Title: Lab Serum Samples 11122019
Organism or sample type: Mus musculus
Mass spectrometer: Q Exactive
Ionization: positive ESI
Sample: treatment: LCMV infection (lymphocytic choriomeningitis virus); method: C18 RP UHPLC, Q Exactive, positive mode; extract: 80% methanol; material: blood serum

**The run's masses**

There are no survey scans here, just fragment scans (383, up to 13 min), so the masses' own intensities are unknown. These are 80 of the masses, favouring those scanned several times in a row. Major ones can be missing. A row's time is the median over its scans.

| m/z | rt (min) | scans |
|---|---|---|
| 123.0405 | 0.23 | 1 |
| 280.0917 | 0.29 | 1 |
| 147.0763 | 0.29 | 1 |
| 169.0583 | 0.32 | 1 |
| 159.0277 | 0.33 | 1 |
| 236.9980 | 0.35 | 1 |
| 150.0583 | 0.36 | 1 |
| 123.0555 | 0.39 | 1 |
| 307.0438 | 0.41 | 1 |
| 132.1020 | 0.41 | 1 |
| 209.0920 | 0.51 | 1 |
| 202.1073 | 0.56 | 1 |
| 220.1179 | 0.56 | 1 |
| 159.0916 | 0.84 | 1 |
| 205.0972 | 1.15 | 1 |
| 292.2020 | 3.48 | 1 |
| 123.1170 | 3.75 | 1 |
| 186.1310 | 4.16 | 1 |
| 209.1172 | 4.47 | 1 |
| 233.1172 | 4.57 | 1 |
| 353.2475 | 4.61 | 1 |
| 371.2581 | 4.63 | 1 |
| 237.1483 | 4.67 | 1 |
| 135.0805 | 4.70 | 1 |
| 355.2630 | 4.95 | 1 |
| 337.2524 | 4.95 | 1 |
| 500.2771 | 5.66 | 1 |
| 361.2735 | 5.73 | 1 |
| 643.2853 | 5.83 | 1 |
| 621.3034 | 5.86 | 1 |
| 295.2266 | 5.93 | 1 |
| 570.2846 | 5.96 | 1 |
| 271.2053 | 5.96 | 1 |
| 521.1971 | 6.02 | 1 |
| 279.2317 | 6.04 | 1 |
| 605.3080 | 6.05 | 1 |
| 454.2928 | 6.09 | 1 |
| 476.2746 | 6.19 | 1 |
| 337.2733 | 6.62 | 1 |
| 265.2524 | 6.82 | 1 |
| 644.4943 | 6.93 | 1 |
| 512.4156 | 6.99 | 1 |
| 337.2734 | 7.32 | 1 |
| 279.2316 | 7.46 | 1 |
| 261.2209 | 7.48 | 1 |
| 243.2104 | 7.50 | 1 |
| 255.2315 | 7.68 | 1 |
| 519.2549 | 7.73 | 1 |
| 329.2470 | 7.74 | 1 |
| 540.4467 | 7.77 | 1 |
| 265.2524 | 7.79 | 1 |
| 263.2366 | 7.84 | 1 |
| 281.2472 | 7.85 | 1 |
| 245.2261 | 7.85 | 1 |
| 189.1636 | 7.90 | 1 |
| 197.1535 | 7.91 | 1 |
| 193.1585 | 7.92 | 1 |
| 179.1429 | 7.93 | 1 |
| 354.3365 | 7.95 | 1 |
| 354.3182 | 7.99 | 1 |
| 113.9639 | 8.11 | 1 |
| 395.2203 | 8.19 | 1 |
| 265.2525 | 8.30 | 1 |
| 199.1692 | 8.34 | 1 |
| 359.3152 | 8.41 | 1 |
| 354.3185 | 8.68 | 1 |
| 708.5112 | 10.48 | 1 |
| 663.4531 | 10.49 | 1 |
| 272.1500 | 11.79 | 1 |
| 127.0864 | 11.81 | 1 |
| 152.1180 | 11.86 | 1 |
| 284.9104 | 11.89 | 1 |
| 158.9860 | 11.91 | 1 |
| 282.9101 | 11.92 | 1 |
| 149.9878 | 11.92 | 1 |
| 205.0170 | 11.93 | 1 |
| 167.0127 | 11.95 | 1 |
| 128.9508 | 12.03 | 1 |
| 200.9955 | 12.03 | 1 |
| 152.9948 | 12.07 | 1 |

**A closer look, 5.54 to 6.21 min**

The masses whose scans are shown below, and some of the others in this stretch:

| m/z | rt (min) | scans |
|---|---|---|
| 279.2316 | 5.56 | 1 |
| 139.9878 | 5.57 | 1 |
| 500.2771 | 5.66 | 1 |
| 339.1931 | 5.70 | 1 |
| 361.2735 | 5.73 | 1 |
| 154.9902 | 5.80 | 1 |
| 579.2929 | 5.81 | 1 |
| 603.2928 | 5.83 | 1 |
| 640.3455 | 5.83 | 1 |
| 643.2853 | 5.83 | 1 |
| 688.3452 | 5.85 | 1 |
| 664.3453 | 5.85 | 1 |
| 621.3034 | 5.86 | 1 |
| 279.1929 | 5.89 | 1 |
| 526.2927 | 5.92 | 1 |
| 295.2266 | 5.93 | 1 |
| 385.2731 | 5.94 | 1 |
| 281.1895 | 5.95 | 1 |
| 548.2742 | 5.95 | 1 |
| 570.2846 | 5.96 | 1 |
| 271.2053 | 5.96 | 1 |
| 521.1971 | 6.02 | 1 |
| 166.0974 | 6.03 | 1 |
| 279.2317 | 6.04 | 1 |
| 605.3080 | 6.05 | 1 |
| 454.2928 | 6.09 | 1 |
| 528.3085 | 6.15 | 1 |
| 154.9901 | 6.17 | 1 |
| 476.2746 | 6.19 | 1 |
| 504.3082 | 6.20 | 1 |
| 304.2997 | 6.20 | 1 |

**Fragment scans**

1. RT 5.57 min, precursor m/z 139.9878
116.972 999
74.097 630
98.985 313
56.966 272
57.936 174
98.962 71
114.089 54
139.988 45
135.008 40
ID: Likely inorganic or metal-containing ion. (p = 0.80)

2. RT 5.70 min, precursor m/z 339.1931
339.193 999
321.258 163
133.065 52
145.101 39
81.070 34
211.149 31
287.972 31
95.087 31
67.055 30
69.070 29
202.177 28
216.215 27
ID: Ion formula probably C20H28NaO3+. This scan alone may not settle the call.

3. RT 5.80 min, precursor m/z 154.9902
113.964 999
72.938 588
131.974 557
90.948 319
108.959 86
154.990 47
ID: Likely inorganic or metal-containing ion. (p = 0.80)

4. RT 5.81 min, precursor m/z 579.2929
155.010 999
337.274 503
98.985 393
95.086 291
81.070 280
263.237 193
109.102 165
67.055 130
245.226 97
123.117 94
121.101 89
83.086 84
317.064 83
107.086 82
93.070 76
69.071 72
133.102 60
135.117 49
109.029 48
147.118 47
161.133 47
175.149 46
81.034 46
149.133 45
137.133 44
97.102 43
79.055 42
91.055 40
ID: Ion formula probably C27H48O11P+. (p = 0.81). Class: Glycerophospholipids.
Fragment ions: 337.274 C21H37O3+ | 317.064 C9H18O10P+ | 263.237 C18H31O+ | 245.226 C18H29+ | 175.149 C13H19+ | 161.133 C12H17+ | 155.010 C3H8O5P+ | 149.133 C11H17+ | 147.118 C11H15+ | 137.133 C10H17+ | 135.117 C10H15+ | 133.102 C10H13+ | 123.117 C9H15+ | 121.101 C9H13+ | 109.102 C8H13+ | 109.029 C6H5O2+ | 107.086 C8H11+ | 98.985 H4O4P+ | 97.102 C7H13+ | 95.086 C7H11+ | 93.070 C7H9+ | 91.055 C7H7+ | 83.086 C6H11+ | 81.070 C6H9+ | 81.034 C5H5O+ | 79.055 C6H7+ | 69.071 C5H9+ | 67.055 C5H7+

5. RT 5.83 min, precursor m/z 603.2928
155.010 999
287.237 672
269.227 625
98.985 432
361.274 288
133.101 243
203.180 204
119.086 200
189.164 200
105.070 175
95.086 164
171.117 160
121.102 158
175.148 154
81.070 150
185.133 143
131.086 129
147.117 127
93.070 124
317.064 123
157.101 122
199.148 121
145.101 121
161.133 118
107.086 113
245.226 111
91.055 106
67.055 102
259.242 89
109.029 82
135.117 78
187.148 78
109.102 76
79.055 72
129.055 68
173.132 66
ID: Ion formula probably C29H48O11P+. (p = 0.69).
Fragment ions: 361.274 C23H37O3+ | 317.064 C9H18O10P+ | 287.237 C20H31O+ | 269.227 C20H29+ | 259.242 C19H31+ | 245.226 C18H29+ | 203.180 C15H23+ | 199.148 C15H19+ | 189.164 C14H21+ | 187.148 C14H19+ | 185.133 C14H17+ | 175.148 C13H19+ | 173.132 C13H17+ | 171.117 C13H15+ | 161.133 C12H17+ | 157.101 C12H13+ | 155.010 C3H8O5P+ | 147.117 C11H15+ | 145.101 C11H13+ | 135.117 C10H15+ | 133.101 C10H13+ | 131.086 C10H11+ | 129.055 C6H9O3+ | 121.102 C9H13+ | 119.086 C9H11+ | 109.102 C8H13+ | 109.029 C6H5O2+ | 107.086 C8H11+ | 105.070 C8H9+ | 98.985 H4O4P+ | 95.086 C7H11+ | 93.070 C7H9+ | 91.055 C7H7+ | 81.070 C6H9+ | 79.055 C6H7+ | 67.055 C5H7+

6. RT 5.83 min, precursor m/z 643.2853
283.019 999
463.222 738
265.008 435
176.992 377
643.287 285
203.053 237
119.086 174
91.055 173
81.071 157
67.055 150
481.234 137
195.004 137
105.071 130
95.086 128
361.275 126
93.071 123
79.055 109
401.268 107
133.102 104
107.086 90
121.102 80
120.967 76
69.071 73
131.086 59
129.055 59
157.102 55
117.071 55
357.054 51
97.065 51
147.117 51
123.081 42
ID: A weak lead: LPI 20:4, C29H49O12P, [M+Na]+. (p = 0.50).
Fragment ions: 643.287 C29H49NaO12P+ (precursor) | 481.234 C23H39NaO7P+ | 463.222 C23H37NaO6P+ | 361.275 C23H37O3+ | 283.019 C6H13NaO9P+ | 265.008 C6H11NaO8P+ | 203.053 C6H12NaO6+ | 195.004 C3H9NaO6P+ | 176.992 C3H7NaO5P+ | 157.102 C12H13+ | 147.117 C11H15+ | 133.102 C10H13+ | 131.086 C10H11+ | 129.055 C6H9O3+ | 123.081 C8H11O+ | 121.102 C9H13+ | 119.086 C9H11+ | 117.071 C9H9+ | 107.086 C8H11+ | 105.071 C8H9+ | 97.065 C6H9O+ | 95.086 C7H11+ | 93.071 C7H9+ | 91.055 C7H7+ | 81.071 C6H9+ | 79.055 C6H7+ | 69.071 C5H9+ | 67.055 C5H7+

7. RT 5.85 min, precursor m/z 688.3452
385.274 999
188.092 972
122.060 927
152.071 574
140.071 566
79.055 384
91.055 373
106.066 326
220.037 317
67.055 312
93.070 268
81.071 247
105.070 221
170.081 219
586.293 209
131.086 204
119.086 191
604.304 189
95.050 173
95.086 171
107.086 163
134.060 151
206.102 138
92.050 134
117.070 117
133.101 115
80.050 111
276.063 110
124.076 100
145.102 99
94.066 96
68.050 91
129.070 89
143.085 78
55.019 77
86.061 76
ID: Tentatively CCC=CCC=CCC=CCC=CCC=CCC=CCCC(=O)OC(CO)COP(=O)(O)OCCNCC1(O)OCC(O)C(O)C1O or a related isomer (C33H54NO12P, [M+H]+). (p = 0.52).
Fragment ions: 604.304 C32H47NO8P+ | 586.293 C32H45NO7P+ | 385.274 C25H37O3+ | 276.063 C10H15NO6P+ | 220.037 C7H11NO5P+ | 206.102 C8H16NO5+ | 188.092 C8H14NO4+ | 170.081 C8H12NO3+ | 152.071 C8H10NO2+ | 145.102 C11H13+ | 143.085 C11H11+ | 140.071 C7H10NO2+ | 134.060 C8H8NO+ | 133.101 C10H13+ | 131.086 C10H11+ | 129.070 C10H9+ | 124.076 C7H10NO+ | 122.060 C7H8NO+ | 119.086 C9H11+ | 117.070 C9H9+ | 107.086 C8H11+ | 106.066 C7H8N+ | 105.070 C8H9+ | 95.086 C7H11+ | 95.050 C6H7O+ | 94.066 C6H8N+ | 93.070 C7H9+ | 92.050 C6H6N+ | 91.055 C7H7+ | 86.061 C4H8NO+ | 81.071 C6H9+ | 80.050 C5H6N+ | 79.055 C6H7+ | 68.050 C4H6N+ | 67.055 C5H7+ | 55.019 C3H3O+

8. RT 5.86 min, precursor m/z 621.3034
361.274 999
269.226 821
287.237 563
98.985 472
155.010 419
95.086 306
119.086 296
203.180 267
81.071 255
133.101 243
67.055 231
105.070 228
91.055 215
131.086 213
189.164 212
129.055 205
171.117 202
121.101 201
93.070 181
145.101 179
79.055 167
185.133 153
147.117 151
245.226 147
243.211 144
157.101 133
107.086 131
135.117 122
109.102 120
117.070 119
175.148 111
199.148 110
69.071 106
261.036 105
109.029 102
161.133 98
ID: Elutes with scan 6, and the two masses fit one molecule, C29H49O12P, as [M+Na]+ there and [M+H]+ here. A weak lead: LPI 20:4, C29H49O12P, [M+H]+. (p = 0.64).
Fragment ions: 361.274 C23H37O3+ | 287.237 C20H31O+ | 269.226 C20H29+ | 245.226 C18H29+ | 243.211 C18H27+ | 203.180 C15H23+ | 199.148 C15H19+ | 189.164 C14H21+ | 185.133 C14H17+ | 175.148 C13H19+ | 171.117 C13H15+ | 161.133 C12H17+ | 157.101 C12H13+ | 155.010 C3H8O5P+ | 147.117 C11H15+ | 145.101 C11H13+ | 135.117 C10H15+ | 133.101 C10H13+ | 131.086 C10H11+ | 129.055 C6H9O3+ | 121.101 C9H13+ | 119.086 C9H11+ | 117.070 C9H9+ | 109.102 C8H13+ | 109.029 C6H5O2+ | 107.086 C8H11+ | 105.070 C8H9+ | 98.985 H4O4P+ | 95.086 C7H11+ | 93.070 C7H9+ | 91.055 C7H7+ | 81.071 C6H9+ | 79.055 C6H7+ | 69.071 C5H9+ | 67.055 C5H7+

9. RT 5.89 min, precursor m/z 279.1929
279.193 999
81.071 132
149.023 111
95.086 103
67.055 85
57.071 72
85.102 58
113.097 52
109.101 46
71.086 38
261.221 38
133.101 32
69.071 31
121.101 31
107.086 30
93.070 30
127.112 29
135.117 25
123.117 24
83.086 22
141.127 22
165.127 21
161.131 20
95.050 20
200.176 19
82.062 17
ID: Ion formula probably C15H28NaO3+. Another ion of the same compound would help confirm this. (p = 0.73).
Fragment ions: 279.193 C15H28NaO3+ (precursor) | 165.127 C11H17O+ | 141.127 C9H17O+ | 135.117 C10H15+ | 133.101 C10H13+ | 127.112 C8H15O+ | 123.117 C9H15+ | 121.101 C9H13+ | 113.097 C7H13O+ | 109.101 C8H13+ | 107.086 C8H11+ | 95.086 C7H11+ | 95.050 C6H7O+ | 93.070 C7H9+ | 85.102 C6H13+ | 83.086 C6H11+ | 81.071 C6H9+ | 71.086 C5H11+ | 69.071 C5H9+ | 67.055 C5H7+ | 57.071 C4H9+

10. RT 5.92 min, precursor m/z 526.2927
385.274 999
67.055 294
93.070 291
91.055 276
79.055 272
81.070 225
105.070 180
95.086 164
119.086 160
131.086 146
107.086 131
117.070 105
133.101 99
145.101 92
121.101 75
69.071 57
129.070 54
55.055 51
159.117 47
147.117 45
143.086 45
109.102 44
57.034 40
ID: LPE 22:6, C27H44NO7P, [M+H]+; lysophosphatidylethanolamine by its class-specific fragments.
Fragment ions: 385.274 C25H37O3+ | 159.117 C12H15+ | 147.117 C11H15+ | 145.101 C11H13+ | 143.086 C11H11+ | 133.101 C10H13+ | 131.086 C10H11+ | 129.070 C10H9+ | 121.101 C9H13+ | 119.086 C9H11+ | 117.070 C9H9+ | 109.102 C8H13+ | 107.086 C8H11+ | 105.070 C8H9+ | 95.086 C7H11+ | 93.070 C7H9+ | 91.055 C7H7+ | 81.070 C6H9+ | 79.055 C6H7+ | 69.071 C5H9+ | 67.055 C5H7+ | 57.034 C3H5O+ | 55.055 C4H7+

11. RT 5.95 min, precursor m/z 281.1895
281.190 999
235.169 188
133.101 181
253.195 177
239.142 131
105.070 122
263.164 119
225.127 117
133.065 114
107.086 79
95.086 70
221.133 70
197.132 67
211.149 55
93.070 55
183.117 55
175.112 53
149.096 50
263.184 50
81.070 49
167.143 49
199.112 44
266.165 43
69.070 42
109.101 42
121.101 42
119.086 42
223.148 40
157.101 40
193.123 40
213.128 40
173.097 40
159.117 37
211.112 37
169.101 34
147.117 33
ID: Ion formula C20H25O+; adduct and structure open. This scan alone may not settle the call. (p = 0.96).
Fragment ions: 281.190 C20H25O+ (precursor) | 253.195 C19H25+ loss of CO | 225.127 C16H17O+ loss of C4H8 | 223.148 C17H19+ loss of C3H6O | 221.133 C17H17+ loss of C3H8O | 213.128 C15H17O+ loss of C5H8 | 211.149 C16H19+ loss of C4H6O | 211.112 C15H15O+ loss of C5H10 | 199.112 C14H15O+ loss of C6H10 | 197.132 C15H17+ loss of C5H8O | 183.117 C14H15+ loss of C6H10O | 175.112 C12H15O+ | 173.097 C12H13O+ | 169.101 C13H13+ | 167.143 C11H19O+ | 159.117 C12H15+ | 157.101 C12H13+ | 149.096 C10H13O+ | 147.117 C11H15+ | 133.101 C10H13+ | 133.065 C9H9O+ | 121.101 C9H13+ | 119.086 C9H11+ | 109.101 C8H13+ | 107.086 C8H11+ | 105.070 C8H9+ | 95.086 C7H11+ | 93.070 C7H9+ | 81.070 C6H9+ | 69.070 C5H9+

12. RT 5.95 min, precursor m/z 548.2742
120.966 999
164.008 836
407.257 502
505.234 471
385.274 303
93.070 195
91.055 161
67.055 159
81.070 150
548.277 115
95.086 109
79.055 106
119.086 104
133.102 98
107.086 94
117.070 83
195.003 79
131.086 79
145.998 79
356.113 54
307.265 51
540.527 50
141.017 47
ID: Appears at about the same time as scan 10, and together they fit one molecule, C27H44NO7P, as [M+H]+ there and [M+Na]+ here. So this ion is probably C27H44NNaO7P+.
Fragment ions: 548.277 C27H44NNaO7P+ (precursor) | 505.234 C25H39NaO7P+ loss of C2H5N | 385.274 C25H37O3+ | 307.265 C20H35O2+ | 195.003 C3H9NaO6P+ | 164.008 C2H8NNaO4P+ | 145.998 C2H6NNaO3P+ | 141.017 C4H6NaO4+ | 133.102 C10H13+ | 131.086 C10H11+ | 119.086 C9H11+ | 117.070 C9H9+ | 107.086 C8H11+ | 95.086 C7H11+ | 93.070 C7H9+ | 91.055 C7H7+ | 81.070 C6H9+ | 79.055 C6H7+ | 67.055 C5H7+

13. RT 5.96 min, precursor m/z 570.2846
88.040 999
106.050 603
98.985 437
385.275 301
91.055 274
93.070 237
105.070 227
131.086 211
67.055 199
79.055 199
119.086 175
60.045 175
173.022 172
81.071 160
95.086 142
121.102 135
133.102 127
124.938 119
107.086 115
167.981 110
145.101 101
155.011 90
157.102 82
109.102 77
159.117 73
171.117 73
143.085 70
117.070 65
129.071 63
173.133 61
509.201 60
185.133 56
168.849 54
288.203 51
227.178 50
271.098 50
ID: A weak lead: LPS 22:6, C28H44NO9P, [M+H]+. (p = 0.57).
Fragment ions: 385.275 C25H37O3+ | 271.098 C16H15O4+ | 185.133 C14H17+ | 173.133 C13H17+ | 173.022 C3H10O6P+ | 171.117 C13H15+ | 159.117 C12H15+ | 157.102 C12H13+ | 155.011 C3H8O5P+ | 145.101 C11H13+ | 143.085 C11H11+ | 133.102 C10H13+ | 131.086 C10H11+ | 129.071 C10H9+ | 121.102 C9H13+ | 119.086 C9H11+ | 117.070 C9H9+ | 109.102 C8H13+ | 107.086 C8H11+ | 106.050 C3H8NO3+ | 105.070 C8H9+ | 98.985 H4O4P+ | 95.086 C7H11+ | 93.070 C7H9+ | 91.055 C7H7+ | 88.040 C3H6NO2+ | 81.071 C6H9+ | 79.055 C6H7+ | 67.055 C5H7+ | 60.045 C2H6NO+

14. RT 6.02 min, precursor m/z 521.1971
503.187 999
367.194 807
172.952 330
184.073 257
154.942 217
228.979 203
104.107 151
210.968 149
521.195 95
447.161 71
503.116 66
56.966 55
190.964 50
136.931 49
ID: Mass differences fit H2O to 503.187. Fragments with one fitting formula: 104.107 C5H14NO+. Commonly read as 104.107 (choline), though other structures fit.

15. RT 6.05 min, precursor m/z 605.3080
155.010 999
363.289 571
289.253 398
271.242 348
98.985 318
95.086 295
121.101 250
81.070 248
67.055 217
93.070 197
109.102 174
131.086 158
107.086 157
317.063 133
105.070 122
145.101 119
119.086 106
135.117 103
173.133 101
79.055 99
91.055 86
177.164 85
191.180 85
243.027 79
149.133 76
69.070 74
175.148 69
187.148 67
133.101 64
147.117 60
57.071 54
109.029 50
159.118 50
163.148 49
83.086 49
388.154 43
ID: Ion formula probably C29H50O11P+. (p = 0.71).
Fragment ions: 363.289 C23H39O3+ | 317.063 C9H18O10P+ | 289.253 C20H33O+ | 271.242 C20H31+ | 243.027 C6H12O8P+ | 191.180 C14H23+ | 187.148 C14H19+ | 177.164 C13H21+ | 175.148 C13H19+ | 173.133 C13H17+ | 163.148 C12H19+ | 159.118 C12H15+ | 155.010 C3H8O5P+ | 149.133 C11H17+ | 147.117 C11H15+ | 145.101 C11H13+ | 135.117 C10H15+ | 133.101 C10H13+ | 131.086 C10H11+ | 121.101 C9H13+ | 119.086 C9H11+ | 109.102 C8H13+ | 109.029 C6H5O2+ | 107.086 C8H11+ | 105.070 C8H9+ | 98.985 H4O4P+ | 95.086 C7H11+ | 93.070 C7H9+ | 91.055 C7H7+ | 83.086 C6H11+ | 81.070 C6H9+ | 79.055 C6H7+ | 69.070 C5H9+ | 67.055 C5H7+ | 57.071 C4H9+

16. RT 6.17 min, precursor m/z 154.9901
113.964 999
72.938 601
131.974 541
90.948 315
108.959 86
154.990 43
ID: Likely inorganic or metal-containing ion. (p = 0.80)

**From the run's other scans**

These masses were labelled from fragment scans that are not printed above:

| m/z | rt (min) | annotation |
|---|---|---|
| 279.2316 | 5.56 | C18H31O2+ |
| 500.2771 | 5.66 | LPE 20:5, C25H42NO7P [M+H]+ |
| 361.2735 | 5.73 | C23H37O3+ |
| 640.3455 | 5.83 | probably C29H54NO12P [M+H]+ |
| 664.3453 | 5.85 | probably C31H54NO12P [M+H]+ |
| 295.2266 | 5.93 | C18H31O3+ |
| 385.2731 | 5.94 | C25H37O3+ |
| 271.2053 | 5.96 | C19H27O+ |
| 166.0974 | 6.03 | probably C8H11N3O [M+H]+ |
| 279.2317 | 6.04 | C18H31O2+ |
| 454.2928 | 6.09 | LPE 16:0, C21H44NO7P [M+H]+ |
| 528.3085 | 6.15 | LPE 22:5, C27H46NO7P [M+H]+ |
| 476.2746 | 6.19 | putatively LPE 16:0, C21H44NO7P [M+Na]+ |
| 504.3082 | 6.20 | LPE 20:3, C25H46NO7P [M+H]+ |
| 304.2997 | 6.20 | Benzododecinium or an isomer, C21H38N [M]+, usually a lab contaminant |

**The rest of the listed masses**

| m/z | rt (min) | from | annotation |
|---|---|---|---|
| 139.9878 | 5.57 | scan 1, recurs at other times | probably an inorganic or metal-containing ion (perhaps background, or a peak's tail) |
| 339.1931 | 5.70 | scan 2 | tentatively C20H28NaO3+ |
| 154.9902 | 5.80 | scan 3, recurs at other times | probably an inorganic or metal-containing ion (perhaps background, or a peak's tail) |
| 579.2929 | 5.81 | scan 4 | tentatively C27H48O11P+ |
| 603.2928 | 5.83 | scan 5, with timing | probably [M+H-H2O]+ of the molecule that gives 621.3034 (tentatively LPI 20:4) |
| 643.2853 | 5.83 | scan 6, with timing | probably [M+Na]+ of the molecule that gives 621.3034 (tentatively LPI 20:4) |
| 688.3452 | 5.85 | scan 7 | tentatively CCC=CCC=CCC=CCC=CCC=CCC=CCCC(=O)OC(CO)COP(=O)(O)OCCNCC1(O)OCC(O)C(O)C1O or an isomer, C33H54NO12P [M+H]+ |
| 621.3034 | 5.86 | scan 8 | tentatively LPI 20:4, C29H49O12P [M+H]+ |
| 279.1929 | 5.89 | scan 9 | tentatively C15H28NaO3+ |
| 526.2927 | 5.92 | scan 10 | LPE 22:6, C27H44NO7P [M+H]+ |
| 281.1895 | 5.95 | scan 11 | probably C20H25O+ |
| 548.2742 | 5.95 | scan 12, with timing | probably [M+Na]+ of the molecule that gives 526.2927 (LPE 22:6) |
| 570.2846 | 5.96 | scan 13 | tentatively LPS 22:6, C28H44NO9P [M+H]+ |
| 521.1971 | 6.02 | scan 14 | unlabelled |
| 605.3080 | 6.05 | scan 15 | tentatively C29H50O11P+ |
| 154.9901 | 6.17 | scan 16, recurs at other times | probably an inorganic or metal-containing ion (perhaps background, or a peak's tail) |

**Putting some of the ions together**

- At 5.86 min, 3 masses probably come from one molecule, tentatively LPI 20:4 (C29H49O12P): 621.3034 [M+H]+, 643.2853 [M+Na]+ and 603.2928 [M+H-H2O]+.
- At 5.92 min, 2 masses probably come from one molecule, LPE 22:6 (C27H44NO7P): 526.2927 [M+H]+ and 548.2742 [M+Na]+.